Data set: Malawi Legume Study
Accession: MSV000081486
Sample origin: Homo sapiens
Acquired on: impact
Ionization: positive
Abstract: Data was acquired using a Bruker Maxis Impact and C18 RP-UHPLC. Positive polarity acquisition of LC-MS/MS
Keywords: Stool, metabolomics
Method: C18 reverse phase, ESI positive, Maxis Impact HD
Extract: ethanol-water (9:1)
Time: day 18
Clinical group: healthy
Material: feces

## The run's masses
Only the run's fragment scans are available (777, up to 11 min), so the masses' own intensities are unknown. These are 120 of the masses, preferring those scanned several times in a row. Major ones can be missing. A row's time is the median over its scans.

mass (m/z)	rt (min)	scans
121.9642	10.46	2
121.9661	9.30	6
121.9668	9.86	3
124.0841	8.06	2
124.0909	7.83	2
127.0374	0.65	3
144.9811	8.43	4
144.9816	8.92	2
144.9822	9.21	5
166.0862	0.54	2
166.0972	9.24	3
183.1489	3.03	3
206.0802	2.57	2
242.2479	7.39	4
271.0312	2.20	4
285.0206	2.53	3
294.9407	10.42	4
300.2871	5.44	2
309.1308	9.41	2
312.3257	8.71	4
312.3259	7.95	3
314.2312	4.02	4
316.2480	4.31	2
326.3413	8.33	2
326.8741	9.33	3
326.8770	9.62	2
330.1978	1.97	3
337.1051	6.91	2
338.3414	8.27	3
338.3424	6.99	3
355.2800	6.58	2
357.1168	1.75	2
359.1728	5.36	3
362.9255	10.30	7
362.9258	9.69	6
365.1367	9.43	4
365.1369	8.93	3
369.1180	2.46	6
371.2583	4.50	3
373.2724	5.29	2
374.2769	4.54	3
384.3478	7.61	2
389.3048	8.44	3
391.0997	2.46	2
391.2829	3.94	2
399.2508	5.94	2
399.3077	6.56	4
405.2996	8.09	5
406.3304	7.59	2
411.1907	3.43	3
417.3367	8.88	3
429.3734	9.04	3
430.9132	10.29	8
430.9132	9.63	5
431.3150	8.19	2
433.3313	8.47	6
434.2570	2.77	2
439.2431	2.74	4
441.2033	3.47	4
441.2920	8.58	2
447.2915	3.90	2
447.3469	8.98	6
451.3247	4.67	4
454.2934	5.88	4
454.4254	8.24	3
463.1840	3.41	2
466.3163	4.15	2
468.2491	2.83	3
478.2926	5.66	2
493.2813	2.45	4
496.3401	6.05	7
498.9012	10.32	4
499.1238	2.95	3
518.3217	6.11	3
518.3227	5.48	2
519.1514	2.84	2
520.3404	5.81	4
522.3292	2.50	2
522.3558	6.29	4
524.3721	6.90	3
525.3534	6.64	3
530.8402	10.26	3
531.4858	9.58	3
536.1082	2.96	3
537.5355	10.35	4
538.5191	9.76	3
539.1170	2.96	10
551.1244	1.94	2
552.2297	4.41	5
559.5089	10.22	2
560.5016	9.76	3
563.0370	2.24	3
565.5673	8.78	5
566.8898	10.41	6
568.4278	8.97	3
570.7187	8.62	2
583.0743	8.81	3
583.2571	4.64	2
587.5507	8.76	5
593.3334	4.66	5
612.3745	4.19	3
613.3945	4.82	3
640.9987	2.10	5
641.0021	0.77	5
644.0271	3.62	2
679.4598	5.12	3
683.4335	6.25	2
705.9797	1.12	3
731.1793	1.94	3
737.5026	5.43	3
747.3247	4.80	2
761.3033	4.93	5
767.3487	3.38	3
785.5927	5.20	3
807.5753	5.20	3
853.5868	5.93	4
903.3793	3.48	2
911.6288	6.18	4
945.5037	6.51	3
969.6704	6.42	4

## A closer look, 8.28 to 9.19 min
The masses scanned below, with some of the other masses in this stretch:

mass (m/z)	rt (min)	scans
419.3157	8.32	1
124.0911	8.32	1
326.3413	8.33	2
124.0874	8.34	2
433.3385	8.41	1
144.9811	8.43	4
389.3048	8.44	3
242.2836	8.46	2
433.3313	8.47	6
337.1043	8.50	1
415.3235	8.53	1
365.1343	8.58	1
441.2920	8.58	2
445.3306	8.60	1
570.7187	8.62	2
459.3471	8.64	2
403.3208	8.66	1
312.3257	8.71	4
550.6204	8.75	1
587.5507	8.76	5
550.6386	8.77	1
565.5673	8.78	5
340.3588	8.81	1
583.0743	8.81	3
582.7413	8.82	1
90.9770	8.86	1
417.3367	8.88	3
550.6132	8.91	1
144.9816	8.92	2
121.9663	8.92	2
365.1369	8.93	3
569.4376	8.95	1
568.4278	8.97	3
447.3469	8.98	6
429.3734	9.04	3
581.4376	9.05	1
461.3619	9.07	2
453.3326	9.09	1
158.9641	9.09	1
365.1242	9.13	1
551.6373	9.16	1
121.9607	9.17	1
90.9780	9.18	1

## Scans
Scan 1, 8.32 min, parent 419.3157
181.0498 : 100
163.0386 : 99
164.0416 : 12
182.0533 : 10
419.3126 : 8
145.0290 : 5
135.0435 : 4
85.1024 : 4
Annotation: Tentatively heptadecyl 3-(3,4-dihydroxyphenyl)prop-2-enoate, CCCCCCCCCCCCCCCCCOC(=O)C=Cc1ccc(O)c(O)c1 or a related isomer (C26H42O4, [M+H]+). Estimated probability 0.68.
Fragment ions: m/z 419.3126 precursor; m/z 181.0498 C9H9O4+; m/z 163.0386 C9H7O3+; m/z 145.0290 C9H5O2+; m/z 135.0435 C8H7O2+; m/z 85.1024 C6H13+

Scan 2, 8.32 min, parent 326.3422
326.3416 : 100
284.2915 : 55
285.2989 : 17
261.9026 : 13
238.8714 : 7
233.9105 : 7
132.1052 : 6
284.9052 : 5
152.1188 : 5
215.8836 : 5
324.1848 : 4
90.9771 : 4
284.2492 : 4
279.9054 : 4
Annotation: Ion formula probably C21H44NO+. A better scan would help confirm this.

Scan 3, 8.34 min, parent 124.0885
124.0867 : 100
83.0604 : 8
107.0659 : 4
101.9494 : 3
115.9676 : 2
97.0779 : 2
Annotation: Losses from the precursor: HCN to 97.0779. Fragments with one fitting formula: 83.0604 C4H7N2+.

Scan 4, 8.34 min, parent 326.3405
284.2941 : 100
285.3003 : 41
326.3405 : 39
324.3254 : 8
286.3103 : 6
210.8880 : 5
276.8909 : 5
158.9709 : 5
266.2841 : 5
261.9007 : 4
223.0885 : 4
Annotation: Ion formula probably C21H44NO+. A better scan would help confirm this. Estimated probability 0.81.
Fragment ions: m/z 326.3405 precursor; m/z 286.3103 C18H40NO+ (C3H4 lost); m/z 284.2941 C18H38NO+ (C3H6 lost); m/z 266.2841 C18H36N+ (C3H8O lost)

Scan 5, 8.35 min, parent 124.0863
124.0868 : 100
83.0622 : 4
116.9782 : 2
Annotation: Ion formula probably C6H10N3+. A better scan would help confirm this.

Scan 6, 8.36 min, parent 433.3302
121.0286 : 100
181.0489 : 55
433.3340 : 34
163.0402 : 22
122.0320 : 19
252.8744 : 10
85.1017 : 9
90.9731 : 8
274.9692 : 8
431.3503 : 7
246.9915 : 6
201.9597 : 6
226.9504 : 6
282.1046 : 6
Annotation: Ion formula probably C27H45O4+. Estimated probability 0.74.
Structure candidates for C27H44O4 [M+H]+, most likely first: 1-O-methyl 4-O-octadecyl benzene-1,4-dicarboxylate, CCCCCCCCCCCCCCCCCCOC(=O)c1ccc(C(=O)OC)cc1: 13%; methyl 2-(4-octadecoxyphenyl)-2-oxoacetate, CCCCCCCCCCCCCCCCCCOc1ccc(C(=O)C(=O)OC)cc1: 4%; octadecyl (E)-3-(3,4-dihydroxyphenyl)prop-2-enoate, CCCCCCCCCCCCCCCCCCOC(=O)C=Cc1ccc(O)c(O)c1: 3%; not listed: 80%
Fragment ions: m/z 433.3340 precursor; m/z 181.0489 C9H9O4+; m/z 163.0402 C9H7O3+; m/z 121.0286 C7H5O2+; m/z 85.1017 C6H13+

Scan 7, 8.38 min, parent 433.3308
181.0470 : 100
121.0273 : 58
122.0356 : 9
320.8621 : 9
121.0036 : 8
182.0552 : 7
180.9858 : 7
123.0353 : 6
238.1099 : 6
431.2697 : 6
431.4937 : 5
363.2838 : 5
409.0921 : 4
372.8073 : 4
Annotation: Ion formula probably C27H45O4+. Some main peaks are unassigned, so the spectrum may be mixed.

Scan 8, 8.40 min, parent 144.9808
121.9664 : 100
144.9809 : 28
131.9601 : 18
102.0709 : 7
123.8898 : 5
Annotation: Ion formula probably C2H7ClO3P+. A better scan would help confirm this. Some main peaks are unassigned, so the spectrum may be mixed.

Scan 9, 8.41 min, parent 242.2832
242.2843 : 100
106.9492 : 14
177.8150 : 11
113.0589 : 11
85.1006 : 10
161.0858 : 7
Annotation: Ion formula probably C16H36N+.

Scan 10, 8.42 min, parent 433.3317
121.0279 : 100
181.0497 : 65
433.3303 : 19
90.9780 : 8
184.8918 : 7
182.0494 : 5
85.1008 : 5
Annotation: Ion formula probably C27H45O4+. Estimated probability 0.83.
Structure candidates for C27H44O4 [M+H]+, most likely first: 1-O-methyl 4-O-octadecyl benzene-1,4-dicarboxylate, CCCCCCCCCCCCCCCCCCOC(=O)c1ccc(C(=O)OC)cc1: 10%; not listed: 90%
Fragment ions: m/z 433.3303 precursor; m/z 181.0497 C9H9O4+; m/z 121.0279 C7H5O2+; m/z 85.1008 C6H13+

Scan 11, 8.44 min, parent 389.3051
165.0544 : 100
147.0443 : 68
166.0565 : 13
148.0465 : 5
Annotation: Tentatively Hexadecyl 3-(4-hydroxyphenyl)prop-2-enoate, CCCCCCCCCCCCCCCCOC(=O)C=Cc1ccc(O)cc1 or a related isomer (C25H40O3, [M+H]+). Estimated probability 0.51. Class: Cinnamic acids and derivatives.
Fragment ions: m/z 165.0544 C9H9O3+; m/z 147.0443 C9H7O2+

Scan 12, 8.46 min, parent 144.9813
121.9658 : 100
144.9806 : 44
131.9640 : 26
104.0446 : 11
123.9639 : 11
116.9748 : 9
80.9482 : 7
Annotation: Reads as inorganic or metal-containing ion. Estimated probability 0.80.

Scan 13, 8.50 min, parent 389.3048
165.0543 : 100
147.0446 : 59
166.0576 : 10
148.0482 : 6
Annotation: Tentatively Hexadecyl 3-(4-hydroxyphenyl)prop-2-enoate, CCCCCCCCCCCCCCCCOC(=O)C=Cc1ccc(O)cc1 or a related isomer (C25H40O3, [M+H]+). Estimated probability 0.53. Class: Cinnamic acids and derivatives.
Fragment ions: m/z 165.0543 C9H9O3+; m/z 147.0446 C9H7O2+

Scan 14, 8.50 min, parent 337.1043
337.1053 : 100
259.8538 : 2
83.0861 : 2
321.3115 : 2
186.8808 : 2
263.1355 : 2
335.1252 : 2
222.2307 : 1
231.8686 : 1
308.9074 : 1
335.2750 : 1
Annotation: Ion formula probably C18H18NaO5+. A better scan would help confirm this.

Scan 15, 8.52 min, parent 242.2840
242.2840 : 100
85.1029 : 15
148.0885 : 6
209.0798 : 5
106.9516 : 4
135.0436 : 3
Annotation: Ion formula C16H36N+; adduct and structure open. A better scan would help confirm this.

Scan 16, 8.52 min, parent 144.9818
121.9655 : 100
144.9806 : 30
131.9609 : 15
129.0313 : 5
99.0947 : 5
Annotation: Reads as inorganic or metal-containing ion. Estimated probability 0.80.

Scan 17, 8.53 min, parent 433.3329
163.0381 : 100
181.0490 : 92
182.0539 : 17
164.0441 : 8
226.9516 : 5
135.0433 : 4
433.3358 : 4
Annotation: C27H45O4+; most likely C27H44O4 as [M+H]+. No structure assigned. Estimated probability 0.73. Class: Cinnamic acids and derivatives.
Structure candidates for C27H44O4 [M+H]+, most likely first: octadecyl (E)-3-(3,4-dihydroxyphenyl)prop-2-enoate, CCCCCCCCCCCCCCCCCCOC(=O)C=Cc1ccc(O)c(O)c1: 48%; not listed: 52%
Fragment ions: m/z 433.3358 precursor; m/z 181.0490 C9H9O4+; m/z 163.0381 C9H7O3+; m/z 135.0433 C8H7O2+

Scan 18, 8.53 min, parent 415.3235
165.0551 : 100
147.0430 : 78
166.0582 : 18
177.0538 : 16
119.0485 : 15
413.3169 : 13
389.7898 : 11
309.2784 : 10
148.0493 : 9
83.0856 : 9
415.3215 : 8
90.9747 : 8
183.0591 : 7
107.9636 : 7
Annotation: Ion formula probably C27H43O3+. A better scan would help confirm this. Estimated probability 0.72.
Fragment ions: m/z 309.2784 C20H37O2+ (C7H6O lost); m/z 177.0538 C10H9O3+; m/z 165.0551 C9H9O3+; m/z 147.0430 C9H7O2+; m/z 119.0485 C8H7O+; m/z 83.0856 C6H11+

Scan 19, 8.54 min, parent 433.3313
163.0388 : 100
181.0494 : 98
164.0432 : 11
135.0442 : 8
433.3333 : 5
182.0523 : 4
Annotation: C27H45O4+; most likely C27H44O4 as [M+H]+. No structure assigned. Estimated probability 0.74. Class: Cinnamic acids and derivatives.
Structure candidates for C27H44O4 [M+H]+, most likely first: octadecyl (E)-3-(3,4-dihydroxyphenyl)prop-2-enoate, CCCCCCCCCCCCCCCCCCOC(=O)C=Cc1ccc(O)c(O)c1: 48%; not listed: 52%
Fragment ions: m/z 433.3333 precursor; m/z 181.0494 C9H9O4+; m/z 163.0388 C9H7O3+; m/z 135.0442 C8H7O2+

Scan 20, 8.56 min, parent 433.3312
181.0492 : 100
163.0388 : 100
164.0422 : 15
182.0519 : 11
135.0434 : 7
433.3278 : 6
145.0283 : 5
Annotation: C27H45O4+; most likely C27H44O4 as [M+H]+. No structure assigned. Estimated probability 0.74. Class: Cinnamic acids and derivatives.
Structure candidates for C27H44O4 [M+H]+, most likely first: octadecyl (E)-3-(3,4-dihydroxyphenyl)prop-2-enoate, CCCCCCCCCCCCCCCCCCOC(=O)C=Cc1ccc(O)c(O)c1: 48%; not listed: 52%
Fragment ions: m/z 433.3278 precursor; m/z 181.0492 C9H9O4+; m/z 163.0388 C9H7O3+; m/z 145.0283 C9H5O2+; m/z 135.0434 C8H7O2+

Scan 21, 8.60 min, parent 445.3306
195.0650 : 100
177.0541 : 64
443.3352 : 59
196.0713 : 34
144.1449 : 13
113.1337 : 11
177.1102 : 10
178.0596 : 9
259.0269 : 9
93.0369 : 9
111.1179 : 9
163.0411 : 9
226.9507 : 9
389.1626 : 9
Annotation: Fragments with one fitting formula: 113.1337 C8H17+, 111.1179 C8H15+.

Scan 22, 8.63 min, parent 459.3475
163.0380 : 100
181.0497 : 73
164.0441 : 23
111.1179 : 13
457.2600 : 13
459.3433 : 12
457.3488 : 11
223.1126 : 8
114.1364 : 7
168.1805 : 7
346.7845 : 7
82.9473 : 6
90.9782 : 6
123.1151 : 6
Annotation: C29H47O4+; most likely C29H46O4 as [M+H]+. No structure assigned. Estimated probability 0.78.
Fragment ions: m/z 459.3433 precursor; m/z 223.1126 C16H15O+; m/z 181.0497 C9H9O4+; m/z 163.0380 C9H7O3+; m/z 111.1179 C8H15+

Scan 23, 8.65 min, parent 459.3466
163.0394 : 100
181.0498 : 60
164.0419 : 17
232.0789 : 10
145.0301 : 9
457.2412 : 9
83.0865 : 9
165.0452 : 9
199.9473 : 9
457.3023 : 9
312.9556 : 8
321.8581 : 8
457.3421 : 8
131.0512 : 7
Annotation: Ion formula probably C29H47O4+. Estimated probability 0.79.
Fragment ions: m/z 181.0498 C9H9O4+; m/z 163.0394 C9H7O3+; m/z 83.0865 C6H11+

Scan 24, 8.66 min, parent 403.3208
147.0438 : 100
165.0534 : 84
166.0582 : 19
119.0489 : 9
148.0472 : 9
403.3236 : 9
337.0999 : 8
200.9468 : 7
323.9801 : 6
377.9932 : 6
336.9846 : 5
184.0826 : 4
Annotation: C26H43O3+; most likely C26H42O3 as [M+H]+. No structure assigned. A better scan would help confirm this. Estimated probability 0.71.
Fragment ions: m/z 403.3236 precursor; m/z 165.0534 C9H9O3+; m/z 147.0438 C9H7O2+; m/z 119.0489 C8H7O+

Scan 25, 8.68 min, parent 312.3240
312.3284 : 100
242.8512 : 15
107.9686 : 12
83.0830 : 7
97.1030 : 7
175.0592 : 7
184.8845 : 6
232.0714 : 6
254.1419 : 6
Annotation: Ion formula probably C20H42NO+. A better scan would help confirm this.

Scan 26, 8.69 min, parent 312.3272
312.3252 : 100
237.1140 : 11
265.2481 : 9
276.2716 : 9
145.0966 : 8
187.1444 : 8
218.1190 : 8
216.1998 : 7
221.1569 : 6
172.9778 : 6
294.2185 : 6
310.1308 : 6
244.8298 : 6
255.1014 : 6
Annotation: Ion formula probably C20H42NO+. A better scan would help confirm this.

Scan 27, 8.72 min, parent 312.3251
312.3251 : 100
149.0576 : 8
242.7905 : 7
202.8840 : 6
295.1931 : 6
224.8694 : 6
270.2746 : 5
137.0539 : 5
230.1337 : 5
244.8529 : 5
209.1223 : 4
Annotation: Ion formula probably C20H42NO+. A better scan would help confirm this.

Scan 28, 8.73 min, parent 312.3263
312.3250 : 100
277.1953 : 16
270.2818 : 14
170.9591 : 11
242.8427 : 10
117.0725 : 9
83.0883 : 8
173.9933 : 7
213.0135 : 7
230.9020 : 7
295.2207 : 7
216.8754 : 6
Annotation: Ion formula probably C20H42NO+. A better scan would help confirm this.

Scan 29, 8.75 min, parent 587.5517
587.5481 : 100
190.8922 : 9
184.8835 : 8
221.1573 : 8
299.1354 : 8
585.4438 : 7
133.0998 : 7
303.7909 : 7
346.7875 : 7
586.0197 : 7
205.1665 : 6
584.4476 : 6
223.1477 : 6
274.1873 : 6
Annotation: Ion formula probably C36H72N2NaO2+. Another ion of the same compound would help confirm this.

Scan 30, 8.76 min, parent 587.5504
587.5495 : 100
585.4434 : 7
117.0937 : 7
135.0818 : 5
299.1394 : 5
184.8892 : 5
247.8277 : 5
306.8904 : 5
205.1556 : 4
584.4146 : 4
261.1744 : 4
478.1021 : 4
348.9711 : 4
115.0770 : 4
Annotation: Ion formula probably C36H72N2NaO2+. Another ion of the same compound would help confirm this.

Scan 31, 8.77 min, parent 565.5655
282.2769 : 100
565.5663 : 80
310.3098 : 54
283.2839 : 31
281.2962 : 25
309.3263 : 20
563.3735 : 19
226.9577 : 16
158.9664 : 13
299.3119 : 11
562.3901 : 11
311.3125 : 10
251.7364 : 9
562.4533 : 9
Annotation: Ion formula probably C36H73N2O2+.

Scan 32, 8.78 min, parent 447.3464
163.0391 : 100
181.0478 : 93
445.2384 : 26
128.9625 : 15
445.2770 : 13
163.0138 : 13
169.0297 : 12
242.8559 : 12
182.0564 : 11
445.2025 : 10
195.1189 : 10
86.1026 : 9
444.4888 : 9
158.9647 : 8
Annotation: Ion formula probably C28H47O4+.

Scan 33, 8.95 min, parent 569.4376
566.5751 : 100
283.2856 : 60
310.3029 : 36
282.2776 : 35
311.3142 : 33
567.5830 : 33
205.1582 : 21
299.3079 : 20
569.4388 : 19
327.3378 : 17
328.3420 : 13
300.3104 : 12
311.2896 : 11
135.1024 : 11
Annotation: Unassigned.

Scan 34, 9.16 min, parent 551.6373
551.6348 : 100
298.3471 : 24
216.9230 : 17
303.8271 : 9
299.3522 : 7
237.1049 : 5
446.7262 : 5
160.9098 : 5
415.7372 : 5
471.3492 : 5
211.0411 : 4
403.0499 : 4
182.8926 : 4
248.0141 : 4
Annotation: Unassigned.

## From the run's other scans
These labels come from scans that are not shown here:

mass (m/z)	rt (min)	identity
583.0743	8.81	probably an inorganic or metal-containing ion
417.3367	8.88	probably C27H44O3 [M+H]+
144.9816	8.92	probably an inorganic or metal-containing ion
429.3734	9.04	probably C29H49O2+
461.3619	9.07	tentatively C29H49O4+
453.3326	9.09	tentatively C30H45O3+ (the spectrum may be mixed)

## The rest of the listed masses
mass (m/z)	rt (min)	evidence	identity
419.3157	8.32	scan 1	tentatively heptadecyl 3-(3,4-dihydroxyphenyl)prop-2-enoate or an isomer, C26H42O4 [M+H]+
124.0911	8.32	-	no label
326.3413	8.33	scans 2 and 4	tentatively C21H44NO+
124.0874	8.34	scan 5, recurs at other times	tentatively C6H10N3+ (perhaps background, or a peak's tail)
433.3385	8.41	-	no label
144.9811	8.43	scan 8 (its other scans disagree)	tentatively C2H7ClO3P+ (the spectrum may be mixed)
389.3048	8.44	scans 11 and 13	tentatively Hexadecyl 3-(4-hydroxyphenyl)prop-2-enoate or an isomer, C25H40O3 [M+H]+
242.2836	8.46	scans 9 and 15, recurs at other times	tentatively C16H36N+ (perhaps background, or a peak's tail)
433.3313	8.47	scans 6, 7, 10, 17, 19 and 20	probably C27H44O4 [M+H]+
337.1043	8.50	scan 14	tentatively C18H18NaO5+
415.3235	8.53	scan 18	tentatively C27H43O3+
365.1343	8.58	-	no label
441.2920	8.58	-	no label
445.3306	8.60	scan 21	no label
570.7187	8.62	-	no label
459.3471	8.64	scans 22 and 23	probably C29H46O4 [M+H]+
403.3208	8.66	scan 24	probably C26H42O3 [M+H]+
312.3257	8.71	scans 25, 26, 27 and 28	tentatively C20H42NO+
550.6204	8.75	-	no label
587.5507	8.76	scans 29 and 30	tentatively C36H72N2NaO2+
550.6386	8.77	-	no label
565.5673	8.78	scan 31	tentatively C36H73N2O2+
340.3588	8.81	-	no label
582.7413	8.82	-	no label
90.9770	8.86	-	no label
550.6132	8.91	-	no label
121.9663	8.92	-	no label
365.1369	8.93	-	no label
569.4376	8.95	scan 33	no label
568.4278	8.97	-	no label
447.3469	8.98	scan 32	tentatively C28H47O4+
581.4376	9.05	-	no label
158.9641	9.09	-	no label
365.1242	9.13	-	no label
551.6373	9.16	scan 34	no label
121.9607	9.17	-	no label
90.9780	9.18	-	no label